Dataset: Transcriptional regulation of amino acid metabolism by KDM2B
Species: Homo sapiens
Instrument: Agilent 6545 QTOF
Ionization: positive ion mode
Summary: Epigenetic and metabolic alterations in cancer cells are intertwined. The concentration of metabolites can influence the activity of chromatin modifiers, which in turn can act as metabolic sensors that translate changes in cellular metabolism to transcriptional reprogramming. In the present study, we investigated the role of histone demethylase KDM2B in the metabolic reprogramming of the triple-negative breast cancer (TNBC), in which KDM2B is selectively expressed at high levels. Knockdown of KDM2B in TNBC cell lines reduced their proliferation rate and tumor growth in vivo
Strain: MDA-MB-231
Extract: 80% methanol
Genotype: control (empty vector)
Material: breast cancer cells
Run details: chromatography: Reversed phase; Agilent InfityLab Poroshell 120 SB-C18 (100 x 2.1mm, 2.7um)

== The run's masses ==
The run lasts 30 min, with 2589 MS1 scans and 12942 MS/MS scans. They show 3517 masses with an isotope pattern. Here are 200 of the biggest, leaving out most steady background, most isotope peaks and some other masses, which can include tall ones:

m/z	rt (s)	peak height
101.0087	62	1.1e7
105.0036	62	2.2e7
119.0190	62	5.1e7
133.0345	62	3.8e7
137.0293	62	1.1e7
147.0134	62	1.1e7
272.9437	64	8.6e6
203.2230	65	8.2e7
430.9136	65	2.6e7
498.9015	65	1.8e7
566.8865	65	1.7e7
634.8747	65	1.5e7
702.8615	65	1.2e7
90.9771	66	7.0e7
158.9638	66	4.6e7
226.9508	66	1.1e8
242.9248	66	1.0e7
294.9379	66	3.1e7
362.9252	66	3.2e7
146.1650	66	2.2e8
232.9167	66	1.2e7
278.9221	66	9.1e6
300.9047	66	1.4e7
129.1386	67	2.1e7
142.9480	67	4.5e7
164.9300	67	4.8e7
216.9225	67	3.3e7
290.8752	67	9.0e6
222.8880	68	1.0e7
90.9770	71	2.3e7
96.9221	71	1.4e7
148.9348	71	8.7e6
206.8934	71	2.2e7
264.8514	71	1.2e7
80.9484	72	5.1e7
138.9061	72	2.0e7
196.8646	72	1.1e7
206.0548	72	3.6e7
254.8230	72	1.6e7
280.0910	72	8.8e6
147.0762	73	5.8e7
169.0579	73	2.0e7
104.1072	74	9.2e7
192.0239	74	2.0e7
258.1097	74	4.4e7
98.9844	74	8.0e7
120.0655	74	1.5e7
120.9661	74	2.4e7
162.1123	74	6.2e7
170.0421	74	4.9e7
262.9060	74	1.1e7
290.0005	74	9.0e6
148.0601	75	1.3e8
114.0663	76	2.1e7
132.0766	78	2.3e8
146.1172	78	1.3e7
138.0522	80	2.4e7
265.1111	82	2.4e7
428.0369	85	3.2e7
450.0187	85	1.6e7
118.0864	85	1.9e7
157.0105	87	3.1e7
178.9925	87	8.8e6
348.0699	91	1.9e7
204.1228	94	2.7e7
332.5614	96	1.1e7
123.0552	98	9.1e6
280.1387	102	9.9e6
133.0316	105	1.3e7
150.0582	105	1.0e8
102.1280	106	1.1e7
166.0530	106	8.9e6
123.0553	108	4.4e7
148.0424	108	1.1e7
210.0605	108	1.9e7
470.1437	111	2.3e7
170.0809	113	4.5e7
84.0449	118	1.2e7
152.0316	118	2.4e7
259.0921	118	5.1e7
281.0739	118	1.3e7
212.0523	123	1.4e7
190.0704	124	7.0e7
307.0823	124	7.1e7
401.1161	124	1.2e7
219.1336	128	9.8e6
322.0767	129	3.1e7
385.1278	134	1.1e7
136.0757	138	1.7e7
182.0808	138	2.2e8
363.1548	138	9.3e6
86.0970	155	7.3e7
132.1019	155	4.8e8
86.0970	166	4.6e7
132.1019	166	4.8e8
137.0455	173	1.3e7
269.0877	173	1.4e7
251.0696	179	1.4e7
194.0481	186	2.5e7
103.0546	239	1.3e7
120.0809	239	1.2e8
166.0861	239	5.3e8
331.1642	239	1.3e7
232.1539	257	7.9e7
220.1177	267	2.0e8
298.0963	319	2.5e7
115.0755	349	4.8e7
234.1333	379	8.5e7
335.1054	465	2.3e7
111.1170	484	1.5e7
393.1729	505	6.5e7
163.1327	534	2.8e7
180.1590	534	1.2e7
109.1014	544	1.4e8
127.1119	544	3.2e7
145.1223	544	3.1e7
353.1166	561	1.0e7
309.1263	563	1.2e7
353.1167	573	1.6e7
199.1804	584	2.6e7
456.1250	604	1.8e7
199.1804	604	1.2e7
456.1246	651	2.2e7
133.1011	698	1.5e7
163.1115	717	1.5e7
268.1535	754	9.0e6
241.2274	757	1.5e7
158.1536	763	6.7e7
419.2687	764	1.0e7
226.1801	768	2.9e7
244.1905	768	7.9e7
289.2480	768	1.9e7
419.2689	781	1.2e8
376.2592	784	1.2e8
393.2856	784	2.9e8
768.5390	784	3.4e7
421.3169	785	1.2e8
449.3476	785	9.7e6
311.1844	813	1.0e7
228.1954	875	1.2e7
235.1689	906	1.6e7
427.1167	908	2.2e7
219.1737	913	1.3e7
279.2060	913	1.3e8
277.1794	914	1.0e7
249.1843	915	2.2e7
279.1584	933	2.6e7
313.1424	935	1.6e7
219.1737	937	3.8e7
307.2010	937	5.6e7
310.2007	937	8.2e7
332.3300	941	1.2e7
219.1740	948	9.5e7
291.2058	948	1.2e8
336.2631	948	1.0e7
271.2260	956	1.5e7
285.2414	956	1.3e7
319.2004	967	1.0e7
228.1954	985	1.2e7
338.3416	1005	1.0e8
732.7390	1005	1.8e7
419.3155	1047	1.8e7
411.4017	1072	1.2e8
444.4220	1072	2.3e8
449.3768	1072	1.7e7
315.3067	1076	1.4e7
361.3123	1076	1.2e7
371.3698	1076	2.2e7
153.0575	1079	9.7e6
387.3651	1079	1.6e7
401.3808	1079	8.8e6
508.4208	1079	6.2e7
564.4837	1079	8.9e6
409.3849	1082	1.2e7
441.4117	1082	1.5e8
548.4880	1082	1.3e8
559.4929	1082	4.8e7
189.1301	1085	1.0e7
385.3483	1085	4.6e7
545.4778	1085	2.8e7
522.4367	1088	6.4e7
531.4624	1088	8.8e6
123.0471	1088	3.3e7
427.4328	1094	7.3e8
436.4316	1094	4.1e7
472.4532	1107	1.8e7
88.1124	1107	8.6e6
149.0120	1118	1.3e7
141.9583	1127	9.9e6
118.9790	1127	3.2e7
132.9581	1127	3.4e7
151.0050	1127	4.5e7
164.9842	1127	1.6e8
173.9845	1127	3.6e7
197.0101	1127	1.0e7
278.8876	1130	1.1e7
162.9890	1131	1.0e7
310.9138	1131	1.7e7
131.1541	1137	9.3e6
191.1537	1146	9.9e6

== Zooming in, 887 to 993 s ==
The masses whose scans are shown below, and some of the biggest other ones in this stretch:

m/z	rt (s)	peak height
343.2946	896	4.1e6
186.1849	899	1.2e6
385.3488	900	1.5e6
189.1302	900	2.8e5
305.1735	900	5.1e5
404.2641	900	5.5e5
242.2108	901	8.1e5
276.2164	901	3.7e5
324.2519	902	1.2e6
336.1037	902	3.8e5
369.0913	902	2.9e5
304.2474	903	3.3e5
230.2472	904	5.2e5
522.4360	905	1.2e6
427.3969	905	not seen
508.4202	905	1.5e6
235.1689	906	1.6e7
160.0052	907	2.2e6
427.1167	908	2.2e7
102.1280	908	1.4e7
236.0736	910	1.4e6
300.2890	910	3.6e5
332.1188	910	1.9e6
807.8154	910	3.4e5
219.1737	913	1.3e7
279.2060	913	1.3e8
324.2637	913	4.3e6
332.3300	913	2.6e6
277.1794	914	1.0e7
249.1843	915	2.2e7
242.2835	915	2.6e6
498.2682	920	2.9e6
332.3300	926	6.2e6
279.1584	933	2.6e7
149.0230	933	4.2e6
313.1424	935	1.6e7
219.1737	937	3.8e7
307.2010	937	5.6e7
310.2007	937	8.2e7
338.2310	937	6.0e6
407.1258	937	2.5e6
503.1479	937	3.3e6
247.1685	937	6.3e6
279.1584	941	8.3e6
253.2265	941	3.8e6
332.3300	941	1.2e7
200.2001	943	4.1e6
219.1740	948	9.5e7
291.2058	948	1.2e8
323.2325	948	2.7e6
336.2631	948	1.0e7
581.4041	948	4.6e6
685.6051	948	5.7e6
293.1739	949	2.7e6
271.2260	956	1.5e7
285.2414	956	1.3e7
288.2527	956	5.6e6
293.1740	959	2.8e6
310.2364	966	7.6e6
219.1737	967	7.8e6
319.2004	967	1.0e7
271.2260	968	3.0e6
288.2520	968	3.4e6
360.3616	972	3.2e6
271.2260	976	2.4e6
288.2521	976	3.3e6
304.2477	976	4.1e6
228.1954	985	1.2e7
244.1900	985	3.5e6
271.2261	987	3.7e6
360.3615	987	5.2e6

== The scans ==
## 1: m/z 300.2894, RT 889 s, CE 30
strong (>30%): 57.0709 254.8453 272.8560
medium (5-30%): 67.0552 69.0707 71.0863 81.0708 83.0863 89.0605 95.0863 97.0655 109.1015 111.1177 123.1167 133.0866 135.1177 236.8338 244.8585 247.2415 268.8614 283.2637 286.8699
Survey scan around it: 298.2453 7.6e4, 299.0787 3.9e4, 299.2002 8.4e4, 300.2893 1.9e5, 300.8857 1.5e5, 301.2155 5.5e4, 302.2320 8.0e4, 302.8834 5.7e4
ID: Ion C18H38NO2+, likely [M+NH4]+ of C18H34O2; structure open.
Annotated peaks: m/z 57.0709 C4H9+; m/z 67.0552 C5H7+; m/z 69.0707 C5H9+; m/z 71.0863 C5H11+; m/z 81.0708 C6H9+; m/z 83.0863 C6H11+; m/z 95.0863 C7H11+; m/z 97.0655 C6H9O+; m/z 109.1015 C8H13+; m/z 111.1177 C8H15+; m/z 123.1167 C9H15+; m/z 135.1177 C10H15+; m/z 283.2637 C18H35O2+ (loss of NH3)

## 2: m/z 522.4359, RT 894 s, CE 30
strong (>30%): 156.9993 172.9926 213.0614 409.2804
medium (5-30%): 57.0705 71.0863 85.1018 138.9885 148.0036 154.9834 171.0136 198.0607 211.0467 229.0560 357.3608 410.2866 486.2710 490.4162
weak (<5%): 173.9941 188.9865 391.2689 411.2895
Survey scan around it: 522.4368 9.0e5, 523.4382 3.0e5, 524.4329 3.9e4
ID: Small ions: 85.1018 C6H13+, 71.0863 C5H11+, 57.0705 C4H9+.

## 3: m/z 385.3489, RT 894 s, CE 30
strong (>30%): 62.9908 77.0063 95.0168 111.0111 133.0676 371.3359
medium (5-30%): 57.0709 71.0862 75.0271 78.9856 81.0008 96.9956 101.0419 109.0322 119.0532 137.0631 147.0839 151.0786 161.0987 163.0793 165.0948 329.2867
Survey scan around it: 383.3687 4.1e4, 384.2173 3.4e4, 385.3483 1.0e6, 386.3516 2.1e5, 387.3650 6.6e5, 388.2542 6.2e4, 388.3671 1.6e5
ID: Small ions: 71.0862 C5H11+.

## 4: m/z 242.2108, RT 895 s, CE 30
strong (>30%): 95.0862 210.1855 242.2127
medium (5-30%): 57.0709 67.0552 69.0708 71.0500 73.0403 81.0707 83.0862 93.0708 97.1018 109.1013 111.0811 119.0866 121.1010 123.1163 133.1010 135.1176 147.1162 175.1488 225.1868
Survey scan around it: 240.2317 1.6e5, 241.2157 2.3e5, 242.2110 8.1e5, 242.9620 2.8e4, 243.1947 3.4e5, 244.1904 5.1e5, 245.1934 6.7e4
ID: Ion C14H28NO2+, likely [M+H]+ of C14H27NO2; structure open.
Possible structures for C14H27NO2 [M+H]+ (probability): methyl (Z)-13-aminotridec-8-enoate, COC(=O)CCCCCCC=CCCCCN: 0.33; something else: 0.67
Annotated peaks: m/z 57.0709 C4H9+; m/z 67.0552 C5H7+; m/z 69.0708 C5H9+; m/z 71.0500 C4H7O+; m/z 81.0707 C6H9+; m/z 83.0862 C6H11+; m/z 93.0708 C7H9+; m/z 95.0862 C7H11+; m/z 97.1018 C7H13+; m/z 109.1013 C8H13+; m/z 111.0811 C7H11O+; m/z 119.0866 C9H11+; m/z 121.1010 C9H13+; m/z 133.1010 C10H13+; m/z 175.1488 C13H19+; m/z 210.1855 C13H24NO+ (loss of CH4O); m/z 225.1868 C14H25O2+ (loss of NH3); m/z 242.2127 precursor

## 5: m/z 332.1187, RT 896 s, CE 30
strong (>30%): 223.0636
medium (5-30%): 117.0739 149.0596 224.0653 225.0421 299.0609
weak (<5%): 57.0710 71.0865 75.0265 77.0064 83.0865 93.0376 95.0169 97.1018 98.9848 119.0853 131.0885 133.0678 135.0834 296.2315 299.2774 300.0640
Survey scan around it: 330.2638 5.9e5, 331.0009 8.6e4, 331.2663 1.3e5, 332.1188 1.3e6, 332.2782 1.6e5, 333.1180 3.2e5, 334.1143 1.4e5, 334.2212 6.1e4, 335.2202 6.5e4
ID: Reads as siloxane background ion.

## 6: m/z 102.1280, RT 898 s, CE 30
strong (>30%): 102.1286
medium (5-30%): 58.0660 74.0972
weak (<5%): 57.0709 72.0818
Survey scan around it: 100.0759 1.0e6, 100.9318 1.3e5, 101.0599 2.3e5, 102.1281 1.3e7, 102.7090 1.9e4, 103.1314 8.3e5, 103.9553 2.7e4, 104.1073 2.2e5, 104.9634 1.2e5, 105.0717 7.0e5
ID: Likely Triethylamine, CCN(CC)CC (C6H15N, [M+H]+). Class: Organonitrogen compounds.
Possible structures for C6H15N [M+H]+ (probability): Triethylamine, CCN(CC)CC: 0.78; something else: 0.22
Annotated peaks: m/z 57.0709 C4H9+ (loss of C2H7N); m/z 58.0660 C3H8N+ (loss of C3H8); m/z 72.0818 C4H10N+ (loss of C2H6); m/z 74.0972 C4H12N+ (loss of C2H4); m/z 102.1286 precursor

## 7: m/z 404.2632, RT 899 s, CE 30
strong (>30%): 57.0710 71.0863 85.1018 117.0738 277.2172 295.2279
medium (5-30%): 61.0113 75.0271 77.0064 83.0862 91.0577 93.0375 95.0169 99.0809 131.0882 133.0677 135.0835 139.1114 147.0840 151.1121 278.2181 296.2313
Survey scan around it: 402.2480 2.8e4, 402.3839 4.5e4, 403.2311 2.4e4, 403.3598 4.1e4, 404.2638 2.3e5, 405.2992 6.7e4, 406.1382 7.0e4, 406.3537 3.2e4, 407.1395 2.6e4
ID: Best ion formula, uncertain: C20H38NO7+. The call may need more than this one scan.
Annotated peaks: m/z 57.0710 C4H9+; m/z 71.0863 C5H11+; m/z 83.0862 C6H11+; m/z 85.1018 C6H13+; m/z 99.0809 C6H11O+; m/z 139.1114 C9H15O+; m/z 151.1121 C10H15O+; m/z 277.2172 C18H29O2+; m/z 295.2279 C18H31O3+

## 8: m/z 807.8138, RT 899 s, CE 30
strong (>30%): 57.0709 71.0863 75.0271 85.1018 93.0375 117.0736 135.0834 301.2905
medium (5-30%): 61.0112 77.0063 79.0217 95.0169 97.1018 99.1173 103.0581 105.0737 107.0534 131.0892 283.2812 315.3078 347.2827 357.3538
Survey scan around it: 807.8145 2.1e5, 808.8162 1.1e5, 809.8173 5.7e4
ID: Small ions: 99.1173 C7H15+, 97.1018 C7H13+, 85.1018 C6H13+, 71.0863 C5H11+.

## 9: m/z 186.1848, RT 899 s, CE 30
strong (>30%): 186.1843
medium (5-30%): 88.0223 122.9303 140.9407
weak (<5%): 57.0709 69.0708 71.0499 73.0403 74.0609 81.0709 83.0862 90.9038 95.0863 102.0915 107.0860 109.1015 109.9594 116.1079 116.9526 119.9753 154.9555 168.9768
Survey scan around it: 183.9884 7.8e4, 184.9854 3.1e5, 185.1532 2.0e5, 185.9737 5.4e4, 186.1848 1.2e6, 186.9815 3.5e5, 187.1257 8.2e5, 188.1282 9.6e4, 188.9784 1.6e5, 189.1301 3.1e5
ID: Small ions: 116.1079 C6H14NO+, 102.0915 C5H12NO+, 83.0862 C6H11+, 71.0499 C4H7O+.

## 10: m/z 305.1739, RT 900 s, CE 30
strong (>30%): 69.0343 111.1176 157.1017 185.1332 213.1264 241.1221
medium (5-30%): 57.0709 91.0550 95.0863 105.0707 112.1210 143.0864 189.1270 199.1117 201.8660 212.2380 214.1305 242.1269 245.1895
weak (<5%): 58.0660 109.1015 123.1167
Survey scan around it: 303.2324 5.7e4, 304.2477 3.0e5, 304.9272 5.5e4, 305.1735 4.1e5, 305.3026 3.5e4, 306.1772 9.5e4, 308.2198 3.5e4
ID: The ion is C18H25O4+.
Annotated peaks: m/z 57.0709 C4H9+; m/z 69.0343 C4H5O+; m/z 91.0550 C7H7+; m/z 95.0863 C7H11+; m/z 105.0707 C8H9+; m/z 109.1015 C8H13+; m/z 111.1176 C8H15+; m/z 123.1167 C9H15+; m/z 143.0864 C11H11+; m/z 157.1017 C12H13+; m/z 185.1332 C14H17+; m/z 199.1117 C14H15O+

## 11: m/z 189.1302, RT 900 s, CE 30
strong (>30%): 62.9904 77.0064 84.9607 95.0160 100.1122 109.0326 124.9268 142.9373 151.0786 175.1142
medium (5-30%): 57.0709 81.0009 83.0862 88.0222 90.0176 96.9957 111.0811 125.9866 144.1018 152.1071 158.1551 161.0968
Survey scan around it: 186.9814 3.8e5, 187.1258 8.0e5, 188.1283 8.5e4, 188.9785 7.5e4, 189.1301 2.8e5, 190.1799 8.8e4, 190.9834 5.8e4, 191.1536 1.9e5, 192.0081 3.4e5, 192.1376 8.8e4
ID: Small ions: 83.0862 C6H11+.

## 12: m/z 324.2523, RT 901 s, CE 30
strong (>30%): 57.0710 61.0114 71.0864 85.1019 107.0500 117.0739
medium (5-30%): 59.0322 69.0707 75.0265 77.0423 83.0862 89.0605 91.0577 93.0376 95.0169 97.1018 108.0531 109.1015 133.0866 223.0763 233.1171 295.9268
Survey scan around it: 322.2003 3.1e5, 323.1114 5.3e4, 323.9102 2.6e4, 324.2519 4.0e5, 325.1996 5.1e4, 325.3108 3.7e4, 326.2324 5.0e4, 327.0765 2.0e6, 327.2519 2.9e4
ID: The ion is C19H34NO3+.
Annotated peaks: m/z 57.0710 C4H9+; m/z 69.0707 C5H9+; m/z 71.0864 C5H11+; m/z 83.0862 C6H11+; m/z 85.1019 C6H13+; m/z 97.1018 C7H13+; m/z 107.0500 C7H7O+; m/z 109.1015 C8H13+

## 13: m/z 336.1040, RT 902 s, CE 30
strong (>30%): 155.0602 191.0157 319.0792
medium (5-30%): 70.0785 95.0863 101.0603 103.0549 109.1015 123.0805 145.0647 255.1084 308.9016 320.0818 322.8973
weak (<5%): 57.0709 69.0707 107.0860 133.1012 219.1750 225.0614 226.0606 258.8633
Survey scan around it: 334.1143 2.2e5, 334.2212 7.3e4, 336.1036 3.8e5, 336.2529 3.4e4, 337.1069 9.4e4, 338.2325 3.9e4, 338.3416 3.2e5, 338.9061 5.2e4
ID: Ion C20H18NO2S+, likely [M+NH4]+ of C20H14O2S; structure open. Class: Naphthalenes.
Possible structures for C20H14O2S [M+NH4]+ (probability): 2-naphthalen-2-ylsulfonylnaphthalene, O=S(=O)(c1ccc2ccccc2c1)c1ccc2ccccc2c1: 0.32; 1-naphthalen-1-ylsulfonylnaphthalene, O=S(=O)(c1cccc2ccccc12)c1cccc2ccccc12: 0.05; 2-naphthalen-1-ylsulfonylnaphthalene, O=S(=O)(c1ccc2ccccc2c1)c1cccc2ccccc12: 0.05; something else: 0.58
Annotated peaks: m/z 57.0709 C4H9+; m/z 69.0707 C5H9+; m/z 95.0863 C7H11+; m/z 101.0603 C5H9O2+; m/z 103.0549 C8H7+; m/z 107.0860 C8H11+; m/z 123.0805 C8H11O+; m/z 133.1012 C10H13+; m/z 145.0647 C10H9O+; m/z 319.0792 C20H15O2S+ (loss of NH3)

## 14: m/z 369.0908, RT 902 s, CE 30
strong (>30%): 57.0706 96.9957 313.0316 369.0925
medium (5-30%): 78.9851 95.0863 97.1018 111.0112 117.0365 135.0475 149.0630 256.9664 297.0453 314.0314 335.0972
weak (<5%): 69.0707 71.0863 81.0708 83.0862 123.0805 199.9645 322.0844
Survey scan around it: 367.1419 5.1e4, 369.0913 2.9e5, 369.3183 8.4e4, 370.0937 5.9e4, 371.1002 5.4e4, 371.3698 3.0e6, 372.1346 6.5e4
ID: Small ions: 97.1018 C7H13+, 95.0863 C7H11+, 57.0706 C4H9+.

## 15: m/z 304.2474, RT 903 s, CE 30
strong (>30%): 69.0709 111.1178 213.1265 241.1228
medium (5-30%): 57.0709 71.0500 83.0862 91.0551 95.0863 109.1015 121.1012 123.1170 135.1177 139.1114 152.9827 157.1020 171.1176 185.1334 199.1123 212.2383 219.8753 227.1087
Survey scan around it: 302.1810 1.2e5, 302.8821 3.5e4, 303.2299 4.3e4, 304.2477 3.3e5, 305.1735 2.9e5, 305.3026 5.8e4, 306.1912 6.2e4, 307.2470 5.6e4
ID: Best ion formula, uncertain: C16H34NO4+.
Annotated peaks: m/z 57.0709 C4H9+; m/z 69.0709 C5H9+; m/z 71.0500 C4H7O+; m/z 83.0862 C6H11+; m/z 91.0551 C7H7+; m/z 95.0863 C7H11+; m/z 109.1015 C8H13+; m/z 111.1178 C8H15+; m/z 121.1012 C9H13+; m/z 123.1170 C9H15+; m/z 135.1177 C10H15+; m/z 139.1114 C9H15O+; m/z 157.1020 C12H13+; m/z 212.2383 C14H30N+ (loss of C2H4O4)

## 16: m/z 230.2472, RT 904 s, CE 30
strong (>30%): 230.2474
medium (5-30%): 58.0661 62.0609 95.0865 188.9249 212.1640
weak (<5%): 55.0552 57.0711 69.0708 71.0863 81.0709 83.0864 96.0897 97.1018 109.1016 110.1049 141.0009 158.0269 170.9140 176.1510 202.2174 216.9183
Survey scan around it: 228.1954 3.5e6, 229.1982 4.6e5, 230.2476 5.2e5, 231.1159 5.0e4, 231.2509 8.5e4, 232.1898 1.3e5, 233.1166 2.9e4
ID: Best ion formula, uncertain: C14H32NO+.
Annotated peaks: m/z 55.0552 C4H7+; m/z 57.0711 C4H9+; m/z 58.0661 C3H8N+; m/z 62.0609 C2H8NO+; m/z 69.0708 C5H9+; m/z 71.0863 C5H11+; m/z 81.0709 C6H9+; m/z 83.0864 C6H11+; m/z 95.0865 C7H11+; m/z 97.1018 C7H13+; m/z 109.1016 C8H13+; m/z 202.2174 C12H28NO+ (loss of C2H4); m/z 230.2474 precursor

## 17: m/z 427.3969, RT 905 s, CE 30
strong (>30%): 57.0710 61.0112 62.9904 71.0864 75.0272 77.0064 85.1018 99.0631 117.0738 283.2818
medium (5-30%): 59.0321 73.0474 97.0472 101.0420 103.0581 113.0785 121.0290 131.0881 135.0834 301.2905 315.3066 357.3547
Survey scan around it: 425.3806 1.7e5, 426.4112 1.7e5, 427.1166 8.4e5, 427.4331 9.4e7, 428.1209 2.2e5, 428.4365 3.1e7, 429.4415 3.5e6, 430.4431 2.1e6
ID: Small ions: 85.1018 C6H13+.

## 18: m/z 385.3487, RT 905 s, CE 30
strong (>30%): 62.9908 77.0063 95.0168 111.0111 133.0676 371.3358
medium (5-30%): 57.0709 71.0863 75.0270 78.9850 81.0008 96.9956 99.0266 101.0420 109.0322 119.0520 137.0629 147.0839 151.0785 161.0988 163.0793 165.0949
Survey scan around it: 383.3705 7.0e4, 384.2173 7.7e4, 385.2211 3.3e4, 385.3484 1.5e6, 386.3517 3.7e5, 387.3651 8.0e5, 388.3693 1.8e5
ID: Small ions: 71.0863 C5H11+.

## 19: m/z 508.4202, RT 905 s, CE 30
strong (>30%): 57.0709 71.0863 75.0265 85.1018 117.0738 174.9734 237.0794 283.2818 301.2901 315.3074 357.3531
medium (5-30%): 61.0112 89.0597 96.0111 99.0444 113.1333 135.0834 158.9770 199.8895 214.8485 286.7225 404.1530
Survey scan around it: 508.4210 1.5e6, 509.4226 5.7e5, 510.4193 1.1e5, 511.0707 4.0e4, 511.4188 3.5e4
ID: Small ions: 113.1333 C8H17+, 99.0444 C5H7O2+, 89.0597 C4H9O2+, 85.1018 C6H13+, 71.0863 C5H11+. Commonly read as 89.0597 (polyethylene glycol unit), though other structures fit.

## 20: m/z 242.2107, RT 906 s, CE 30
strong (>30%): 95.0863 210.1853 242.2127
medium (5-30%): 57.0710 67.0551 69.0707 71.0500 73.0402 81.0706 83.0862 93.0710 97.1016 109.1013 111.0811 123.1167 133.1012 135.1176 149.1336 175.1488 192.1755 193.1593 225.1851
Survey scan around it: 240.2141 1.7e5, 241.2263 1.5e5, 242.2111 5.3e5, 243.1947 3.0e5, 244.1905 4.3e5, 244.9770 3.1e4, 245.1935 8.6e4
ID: Ion C14H28NO2+, likely [M+H]+ of C14H27NO2; structure open.
Possible structures for C14H27NO2 [M+H]+ (probability): methyl (Z)-13-aminotridec-8-enoate, COC(=O)CCCCCCC=CCCCCN: 0.33; something else: 0.67
Annotated peaks: m/z 57.0710 C4H9+; m/z 67.0551 C5H7+; m/z 69.0707 C5H9+; m/z 71.0500 C4H7O+; m/z 81.0706 C6H9+; m/z 83.0862 C6H11+; m/z 93.0710 C7H9+; m/z 95.0863 C7H11+; m/z 97.1016 C7H13+; m/z 109.1013 C8H13+; m/z 111.0811 C7H11O+; m/z 123.1167 C9H15+; m/z 133.1012 C10H13+; m/z 149.1336 C11H17+; m/z 175.1488 C13H19+; m/z 192.1755 C13H22N+; m/z 193.1593 C13H21O+; m/z 210.1853 C13H24NO+ (loss of CH4O); m/z 225.1851 C14H25O2+ (loss of NH3); m/z 242.2127 precursor

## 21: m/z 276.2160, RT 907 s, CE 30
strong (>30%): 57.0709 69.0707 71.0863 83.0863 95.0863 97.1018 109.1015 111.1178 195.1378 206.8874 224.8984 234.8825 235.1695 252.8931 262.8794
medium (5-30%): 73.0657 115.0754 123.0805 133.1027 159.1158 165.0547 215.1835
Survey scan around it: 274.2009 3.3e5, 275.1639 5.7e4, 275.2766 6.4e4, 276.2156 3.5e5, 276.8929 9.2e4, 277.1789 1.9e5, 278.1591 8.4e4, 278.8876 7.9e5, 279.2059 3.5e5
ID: Best ion formula, uncertain: C14H30NO4+.
Annotated peaks: m/z 57.0709 C4H9+; m/z 69.0707 C5H9+; m/z 71.0863 C5H11+; m/z 73.0657 C4H9O+; m/z 83.0863 C6H11+; m/z 95.0863 C7H11+; m/z 97.1018 C7H13+; m/z 109.1015 C8H13+; m/z 111.1178 C8H15+; m/z 115.0754 C6H11O2+; m/z 123.0805 C8H11O+; m/z 133.1027 C10H13+; m/z 195.1378 C12H19O2+

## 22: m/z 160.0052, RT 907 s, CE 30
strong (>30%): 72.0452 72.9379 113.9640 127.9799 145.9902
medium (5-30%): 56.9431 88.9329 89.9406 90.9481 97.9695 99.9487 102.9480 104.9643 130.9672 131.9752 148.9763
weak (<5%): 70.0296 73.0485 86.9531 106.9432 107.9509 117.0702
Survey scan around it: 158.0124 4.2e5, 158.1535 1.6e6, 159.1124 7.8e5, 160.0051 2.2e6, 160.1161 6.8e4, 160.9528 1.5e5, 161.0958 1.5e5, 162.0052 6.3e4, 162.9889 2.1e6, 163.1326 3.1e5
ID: Reads as inorganic or metal-containing ion.

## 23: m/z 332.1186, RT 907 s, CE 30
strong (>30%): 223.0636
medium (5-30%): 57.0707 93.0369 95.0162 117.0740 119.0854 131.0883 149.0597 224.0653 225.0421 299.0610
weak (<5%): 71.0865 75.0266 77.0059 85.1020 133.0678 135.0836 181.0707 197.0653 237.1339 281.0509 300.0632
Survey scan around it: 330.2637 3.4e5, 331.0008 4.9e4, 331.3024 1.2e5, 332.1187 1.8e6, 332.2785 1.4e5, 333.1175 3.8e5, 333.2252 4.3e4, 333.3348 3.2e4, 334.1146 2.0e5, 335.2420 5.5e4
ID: Reads as siloxane background ion.

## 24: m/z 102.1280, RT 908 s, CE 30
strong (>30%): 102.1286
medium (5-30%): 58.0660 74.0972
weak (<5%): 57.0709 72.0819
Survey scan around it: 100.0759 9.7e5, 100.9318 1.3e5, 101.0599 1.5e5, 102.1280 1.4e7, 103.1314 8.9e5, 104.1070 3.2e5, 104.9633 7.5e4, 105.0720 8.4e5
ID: Likely Triethylamine, CCN(CC)CC (C6H15N, [M+H]+). Class: Organonitrogen compounds.
Possible structures for C6H15N [M+H]+ (probability): Triethylamine, CCN(CC)CC: 0.78; something else: 0.22
Annotated peaks: m/z 57.0709 C4H9+ (loss of C2H7N); m/z 58.0660 C3H8N+ (loss of C3H8); m/z 72.0819 C4H10N+ (loss of C2H6); m/z 74.0972 C4H12N+ (loss of C2H4); m/z 102.1286 precursor

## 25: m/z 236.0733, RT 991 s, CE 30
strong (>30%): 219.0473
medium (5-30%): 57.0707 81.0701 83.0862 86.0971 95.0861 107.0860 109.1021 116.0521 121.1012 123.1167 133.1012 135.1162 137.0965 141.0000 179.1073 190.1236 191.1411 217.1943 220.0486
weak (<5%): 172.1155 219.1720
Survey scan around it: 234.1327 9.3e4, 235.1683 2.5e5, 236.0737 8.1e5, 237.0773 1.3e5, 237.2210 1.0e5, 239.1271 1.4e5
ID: Best ion formula, uncertain: C12H14NO2S+.

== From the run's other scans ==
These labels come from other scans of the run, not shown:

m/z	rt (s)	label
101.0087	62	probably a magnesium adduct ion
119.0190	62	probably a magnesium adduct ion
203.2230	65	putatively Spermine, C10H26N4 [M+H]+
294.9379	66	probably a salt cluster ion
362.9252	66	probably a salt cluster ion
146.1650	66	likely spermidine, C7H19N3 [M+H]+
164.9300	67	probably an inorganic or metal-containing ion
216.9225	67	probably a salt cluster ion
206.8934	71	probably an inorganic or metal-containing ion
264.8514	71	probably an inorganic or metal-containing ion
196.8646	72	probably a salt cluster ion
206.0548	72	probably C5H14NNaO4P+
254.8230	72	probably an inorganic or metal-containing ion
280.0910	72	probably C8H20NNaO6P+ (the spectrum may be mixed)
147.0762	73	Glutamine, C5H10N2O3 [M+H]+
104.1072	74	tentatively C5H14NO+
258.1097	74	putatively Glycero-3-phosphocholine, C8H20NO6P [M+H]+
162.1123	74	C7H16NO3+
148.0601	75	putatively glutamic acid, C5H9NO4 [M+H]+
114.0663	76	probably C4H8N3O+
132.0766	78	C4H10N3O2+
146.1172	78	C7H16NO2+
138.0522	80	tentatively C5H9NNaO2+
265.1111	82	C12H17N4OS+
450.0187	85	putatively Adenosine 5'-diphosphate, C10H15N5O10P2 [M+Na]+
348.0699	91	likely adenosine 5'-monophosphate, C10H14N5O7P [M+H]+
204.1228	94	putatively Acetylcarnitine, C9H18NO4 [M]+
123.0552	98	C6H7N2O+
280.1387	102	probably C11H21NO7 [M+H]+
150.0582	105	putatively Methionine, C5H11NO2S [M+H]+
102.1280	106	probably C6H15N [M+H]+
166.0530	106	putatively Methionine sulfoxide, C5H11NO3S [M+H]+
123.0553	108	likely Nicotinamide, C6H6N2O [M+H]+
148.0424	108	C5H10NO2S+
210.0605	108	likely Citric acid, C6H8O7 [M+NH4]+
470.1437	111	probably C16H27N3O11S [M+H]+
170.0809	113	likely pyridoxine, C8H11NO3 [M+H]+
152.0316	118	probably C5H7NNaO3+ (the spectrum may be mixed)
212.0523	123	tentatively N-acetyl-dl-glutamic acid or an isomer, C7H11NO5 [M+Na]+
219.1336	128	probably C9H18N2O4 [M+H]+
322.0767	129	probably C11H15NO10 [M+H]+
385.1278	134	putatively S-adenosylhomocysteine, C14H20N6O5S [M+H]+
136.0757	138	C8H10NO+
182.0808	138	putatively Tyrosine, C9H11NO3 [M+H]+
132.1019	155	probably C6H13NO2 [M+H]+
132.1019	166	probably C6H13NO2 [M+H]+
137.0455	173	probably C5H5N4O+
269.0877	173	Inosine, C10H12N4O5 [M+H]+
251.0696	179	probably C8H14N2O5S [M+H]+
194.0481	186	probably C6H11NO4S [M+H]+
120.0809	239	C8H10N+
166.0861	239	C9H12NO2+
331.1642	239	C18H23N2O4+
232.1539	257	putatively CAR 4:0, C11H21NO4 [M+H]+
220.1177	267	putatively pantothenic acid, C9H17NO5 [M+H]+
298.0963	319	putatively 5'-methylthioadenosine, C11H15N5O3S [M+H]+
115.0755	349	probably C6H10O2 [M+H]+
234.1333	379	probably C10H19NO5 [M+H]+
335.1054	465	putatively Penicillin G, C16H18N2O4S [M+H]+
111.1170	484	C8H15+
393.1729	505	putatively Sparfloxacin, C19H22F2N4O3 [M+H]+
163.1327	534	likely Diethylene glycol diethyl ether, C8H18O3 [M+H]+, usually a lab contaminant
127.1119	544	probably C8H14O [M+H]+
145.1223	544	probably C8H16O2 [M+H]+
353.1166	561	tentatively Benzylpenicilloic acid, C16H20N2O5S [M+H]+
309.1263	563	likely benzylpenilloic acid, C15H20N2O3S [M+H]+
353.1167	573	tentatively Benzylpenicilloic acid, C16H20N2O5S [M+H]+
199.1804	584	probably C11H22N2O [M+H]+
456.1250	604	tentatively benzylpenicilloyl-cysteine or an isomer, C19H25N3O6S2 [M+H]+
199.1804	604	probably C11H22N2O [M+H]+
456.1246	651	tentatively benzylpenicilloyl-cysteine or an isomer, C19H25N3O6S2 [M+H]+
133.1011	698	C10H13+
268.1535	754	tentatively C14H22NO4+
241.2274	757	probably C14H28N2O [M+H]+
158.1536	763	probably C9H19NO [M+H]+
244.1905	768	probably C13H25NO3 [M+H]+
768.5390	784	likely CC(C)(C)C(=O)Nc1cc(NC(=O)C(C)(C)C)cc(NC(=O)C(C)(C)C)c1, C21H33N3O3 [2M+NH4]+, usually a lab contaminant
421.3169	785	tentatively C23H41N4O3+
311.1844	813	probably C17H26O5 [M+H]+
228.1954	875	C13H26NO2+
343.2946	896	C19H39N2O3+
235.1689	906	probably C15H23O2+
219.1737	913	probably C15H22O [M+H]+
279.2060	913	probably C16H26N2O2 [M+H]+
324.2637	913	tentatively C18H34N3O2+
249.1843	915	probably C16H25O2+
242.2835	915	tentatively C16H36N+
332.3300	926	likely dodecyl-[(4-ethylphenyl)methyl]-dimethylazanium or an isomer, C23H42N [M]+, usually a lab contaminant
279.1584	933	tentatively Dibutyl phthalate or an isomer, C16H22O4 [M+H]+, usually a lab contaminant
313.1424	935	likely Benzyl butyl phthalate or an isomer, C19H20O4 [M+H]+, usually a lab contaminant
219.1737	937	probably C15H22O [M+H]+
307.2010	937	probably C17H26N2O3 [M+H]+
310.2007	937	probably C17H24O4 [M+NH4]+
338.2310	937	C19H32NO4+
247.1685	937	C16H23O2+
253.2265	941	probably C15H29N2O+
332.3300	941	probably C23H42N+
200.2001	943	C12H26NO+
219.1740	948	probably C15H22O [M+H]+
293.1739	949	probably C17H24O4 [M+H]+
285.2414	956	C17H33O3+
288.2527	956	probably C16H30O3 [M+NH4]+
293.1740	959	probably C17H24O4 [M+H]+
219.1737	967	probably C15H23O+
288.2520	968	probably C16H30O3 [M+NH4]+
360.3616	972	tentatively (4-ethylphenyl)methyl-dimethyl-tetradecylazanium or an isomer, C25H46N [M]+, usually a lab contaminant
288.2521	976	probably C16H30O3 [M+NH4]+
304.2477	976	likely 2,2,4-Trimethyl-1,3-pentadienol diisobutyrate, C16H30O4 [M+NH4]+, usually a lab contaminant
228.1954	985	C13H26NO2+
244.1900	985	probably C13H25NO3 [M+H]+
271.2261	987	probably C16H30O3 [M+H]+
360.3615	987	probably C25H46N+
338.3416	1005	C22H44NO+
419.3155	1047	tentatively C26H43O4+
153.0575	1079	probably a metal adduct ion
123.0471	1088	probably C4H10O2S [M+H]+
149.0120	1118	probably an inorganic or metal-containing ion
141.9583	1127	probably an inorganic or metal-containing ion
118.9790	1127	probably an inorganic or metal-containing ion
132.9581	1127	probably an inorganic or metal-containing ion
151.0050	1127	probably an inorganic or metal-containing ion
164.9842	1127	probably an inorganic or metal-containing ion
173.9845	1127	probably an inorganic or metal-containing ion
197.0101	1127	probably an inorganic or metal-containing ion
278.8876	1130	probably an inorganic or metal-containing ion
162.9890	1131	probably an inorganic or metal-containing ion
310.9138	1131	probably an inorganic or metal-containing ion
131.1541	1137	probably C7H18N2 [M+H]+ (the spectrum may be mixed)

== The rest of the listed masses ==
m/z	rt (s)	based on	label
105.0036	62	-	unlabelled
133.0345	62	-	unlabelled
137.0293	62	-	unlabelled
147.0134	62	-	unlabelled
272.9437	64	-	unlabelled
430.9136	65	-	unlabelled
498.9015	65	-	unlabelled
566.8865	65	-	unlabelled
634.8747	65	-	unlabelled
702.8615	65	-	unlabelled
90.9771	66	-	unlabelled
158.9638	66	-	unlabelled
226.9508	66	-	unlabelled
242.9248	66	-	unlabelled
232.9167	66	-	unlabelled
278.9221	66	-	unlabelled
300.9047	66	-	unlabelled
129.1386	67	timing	probably [M+H-NH3]+ of the molecule that gives 146.1650 (likely spermidine)
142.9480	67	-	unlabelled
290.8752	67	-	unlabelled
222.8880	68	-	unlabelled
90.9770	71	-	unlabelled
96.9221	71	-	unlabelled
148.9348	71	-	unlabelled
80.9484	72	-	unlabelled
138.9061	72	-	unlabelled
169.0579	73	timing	probably [M+Na]+ of the molecule that gives 147.0762 (Glutamine)
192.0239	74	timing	probably [M+2Na-H]+ of the molecule that gives 148.0601 (putatively glutamic acid)
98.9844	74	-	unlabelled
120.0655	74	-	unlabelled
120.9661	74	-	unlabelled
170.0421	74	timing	probably [M+Na]+ of the molecule that gives 148.0601 (putatively glutamic acid)
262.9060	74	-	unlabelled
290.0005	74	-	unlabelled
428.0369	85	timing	probably [M+H]+ of the molecule that gives 450.0187 (putatively Adenosine 5'-diphosphate)
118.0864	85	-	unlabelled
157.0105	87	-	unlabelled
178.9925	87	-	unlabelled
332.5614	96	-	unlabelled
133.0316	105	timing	probably [M+H-NH3]+ of the molecule that gives 150.0582 (putatively Methionine)
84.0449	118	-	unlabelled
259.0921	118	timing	probably [2M+H]+ of the molecule that gives 152.0316 (C5H7NO3)
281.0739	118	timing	probably [2M+Na]+ of the molecule that gives 152.0316 (C5H7NO3)
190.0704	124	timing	probably [M+H]+ of the molecule that gives 212.0523 (tentatively N-acetyl-dl-glutamic acid or an isomer)
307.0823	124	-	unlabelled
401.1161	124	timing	probably [2M+Na]+ of the molecule that gives 212.0523 (tentatively N-acetyl-dl-glutamic acid or an isomer)
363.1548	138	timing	probably [2M+H]+ of the molecule that gives 182.0808 (putatively Tyrosine)
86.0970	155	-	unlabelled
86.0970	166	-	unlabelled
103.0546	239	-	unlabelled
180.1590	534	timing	probably [M+NH4]+ of the molecule that gives 163.1327 (likely Diethylene glycol diethyl ether), usually a lab contaminant
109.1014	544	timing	probably [M+H-2H2O]+ of the molecule that gives 145.1223 (C8H16O2)
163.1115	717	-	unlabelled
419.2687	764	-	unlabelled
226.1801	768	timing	probably [M+H-H2O]+ of the molecule that gives 244.1905 (C13H25NO3)
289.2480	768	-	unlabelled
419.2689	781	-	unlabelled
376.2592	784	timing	probably [M+H]+ of the molecule that gives 768.5390 (C21H33N3O3), usually a lab contaminant
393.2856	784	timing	probably [M+NH4]+ of the molecule that gives 768.5390 (C21H33N3O3), usually a lab contaminant
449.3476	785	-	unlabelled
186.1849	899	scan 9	unlabelled
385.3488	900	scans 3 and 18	unlabelled
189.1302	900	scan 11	unlabelled
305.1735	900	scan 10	C18H25O4+
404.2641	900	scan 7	tentatively C20H38NO7+
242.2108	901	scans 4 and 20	probably C14H27NO2 [M+H]+
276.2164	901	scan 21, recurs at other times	tentatively C14H30NO4+ (perhaps background, or a peak's tail)
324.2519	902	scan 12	C19H34NO3+
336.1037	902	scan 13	probably C20H14O2S [M+NH4]+
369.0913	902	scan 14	unlabelled
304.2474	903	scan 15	tentatively C16H34NO4+
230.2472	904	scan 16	tentatively C14H32NO+
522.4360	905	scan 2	unlabelled
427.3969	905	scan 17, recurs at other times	unlabelled (perhaps background, or a peak's tail)
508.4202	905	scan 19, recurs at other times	unlabelled (perhaps background, or a peak's tail)
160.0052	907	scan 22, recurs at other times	probably an inorganic or metal-containing ion (perhaps background, or a peak's tail)
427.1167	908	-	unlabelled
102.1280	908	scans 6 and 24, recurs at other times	likely Triethylamine, C6H15N [M+H]+, usually a lab contaminant (perhaps background, or a peak's tail)
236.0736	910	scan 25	tentatively C12H14NO2S+
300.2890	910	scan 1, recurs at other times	probably C18H34O2 [M+NH4]+ (perhaps background, or a peak's tail)
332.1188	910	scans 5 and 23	probably a siloxane background ion
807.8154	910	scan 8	unlabelled
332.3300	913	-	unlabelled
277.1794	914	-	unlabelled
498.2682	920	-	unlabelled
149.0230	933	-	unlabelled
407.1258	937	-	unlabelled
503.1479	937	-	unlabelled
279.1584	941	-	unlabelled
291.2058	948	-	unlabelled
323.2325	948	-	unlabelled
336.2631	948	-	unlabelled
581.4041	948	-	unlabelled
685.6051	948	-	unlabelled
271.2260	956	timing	probably [M+H]+ of the molecule that gives 288.2527 (C16H30O3)
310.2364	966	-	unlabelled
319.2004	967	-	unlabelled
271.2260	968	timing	probably [M+H]+ of the molecule that gives 288.2520 (C16H30O3)
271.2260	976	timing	probably [M+H]+ of the molecule that gives 288.2521 (C16H30O3)
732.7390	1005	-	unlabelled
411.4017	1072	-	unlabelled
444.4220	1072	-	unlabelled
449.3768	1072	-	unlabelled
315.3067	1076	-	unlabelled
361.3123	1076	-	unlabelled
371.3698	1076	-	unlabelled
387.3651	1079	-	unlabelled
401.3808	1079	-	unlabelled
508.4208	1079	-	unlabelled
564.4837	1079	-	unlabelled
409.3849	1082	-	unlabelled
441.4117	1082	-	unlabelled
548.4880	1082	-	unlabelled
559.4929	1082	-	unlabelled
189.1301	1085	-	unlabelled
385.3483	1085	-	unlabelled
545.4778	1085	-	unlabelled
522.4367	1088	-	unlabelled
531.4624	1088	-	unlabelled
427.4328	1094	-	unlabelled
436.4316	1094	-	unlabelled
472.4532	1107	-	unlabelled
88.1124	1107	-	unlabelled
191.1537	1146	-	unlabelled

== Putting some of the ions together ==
- At 66 s, 2 masses probably come from one molecule, likely spermidine (C7H19N3): 146.1650 [M+H]+ and 129.1386 [M+H-NH3]+.
- At 73 s, 2 masses probably come from one molecule, Glutamine (C5H10N2O3): 147.0762 [M+H]+ and 169.0579 [M+Na]+.
- At 75 s, 3 masses probably come from one molecule, putatively glutamic acid (C5H9NO4): 148.0601 [M+H]+, 170.0421 [M+Na]+ and 192.0239 [M+2Na-H]+.
- At 85 s, 2 masses probably come from one molecule, putatively Adenosine 5'-diphosphate (C10H15N5O10P2): 450.0187 [M+Na]+ and 428.0369 [M+H]+.
- At 105 s, 2 masses probably come from one molecule, putatively Methionine (C5H11NO2S): 150.0582 [M+H]+ and 133.0316 [M+H-NH3]+.
- At 118 s, 3 masses probably come from one molecule, C5H7NO3: 152.0316 [M+Na]+, 259.0921 [2M+H]+ and 281.0739 [2M+Na]+.
- At 123 s, 3 masses probably come from one molecule, tentatively N-acetyl-dl-glutamic acid or an isomer (C7H11NO5): 212.0523 [M+Na]+, 190.0704 [M+H]+ and 401.1161 [2M+Na]+.
- At 138 s, 2 masses probably come from one molecule, putatively Tyrosine (C9H11NO3): 182.0808 [M+H]+ and 363.1548 [2M+H]+.
- At 534 s, 2 masses probably come from one molecule, likely Diethylene glycol diethyl ether (C8H18O3), usually a lab contaminant: 163.1327 [M+H]+ and 180.1590 [M+NH4]+.
- At 544 s, 2 masses probably come from one molecule, C8H16O2: 145.1223 [M+H]+ and 109.1014 [M+H-2H2O]+.
- At 768 s, 2 masses probably come from one molecule, C13H25NO3: 244.1905 [M+H]+ and 226.1801 [M+H-H2O]+.
- At 784 s, 3 masses probably come from one molecule, likely CC(C)(C)C(=O)Nc1cc(NC(=O)C(C)(C)C)cc(NC(=O)C(C)(C)C)c1 (C21H33N3O3), usually a lab contaminant: 768.5390 [2M+NH4]+, 376.2592 [M+H]+ and 393.2856 [M+NH4]+.
- At 956 s, 2 masses probably come from one molecule, C16H30O3: 288.2527 [M+NH4]+ and 271.2260 [M+H]+.
- At 968 s, 2 masses probably come from one molecule, C16H30O3: 288.2520 [M+NH4]+ and 271.2260 [M+H]+.
- At 976 s, 2 masses probably come from one molecule, C16H30O3: 288.2521 [M+NH4]+ and 271.2260 [M+H]+.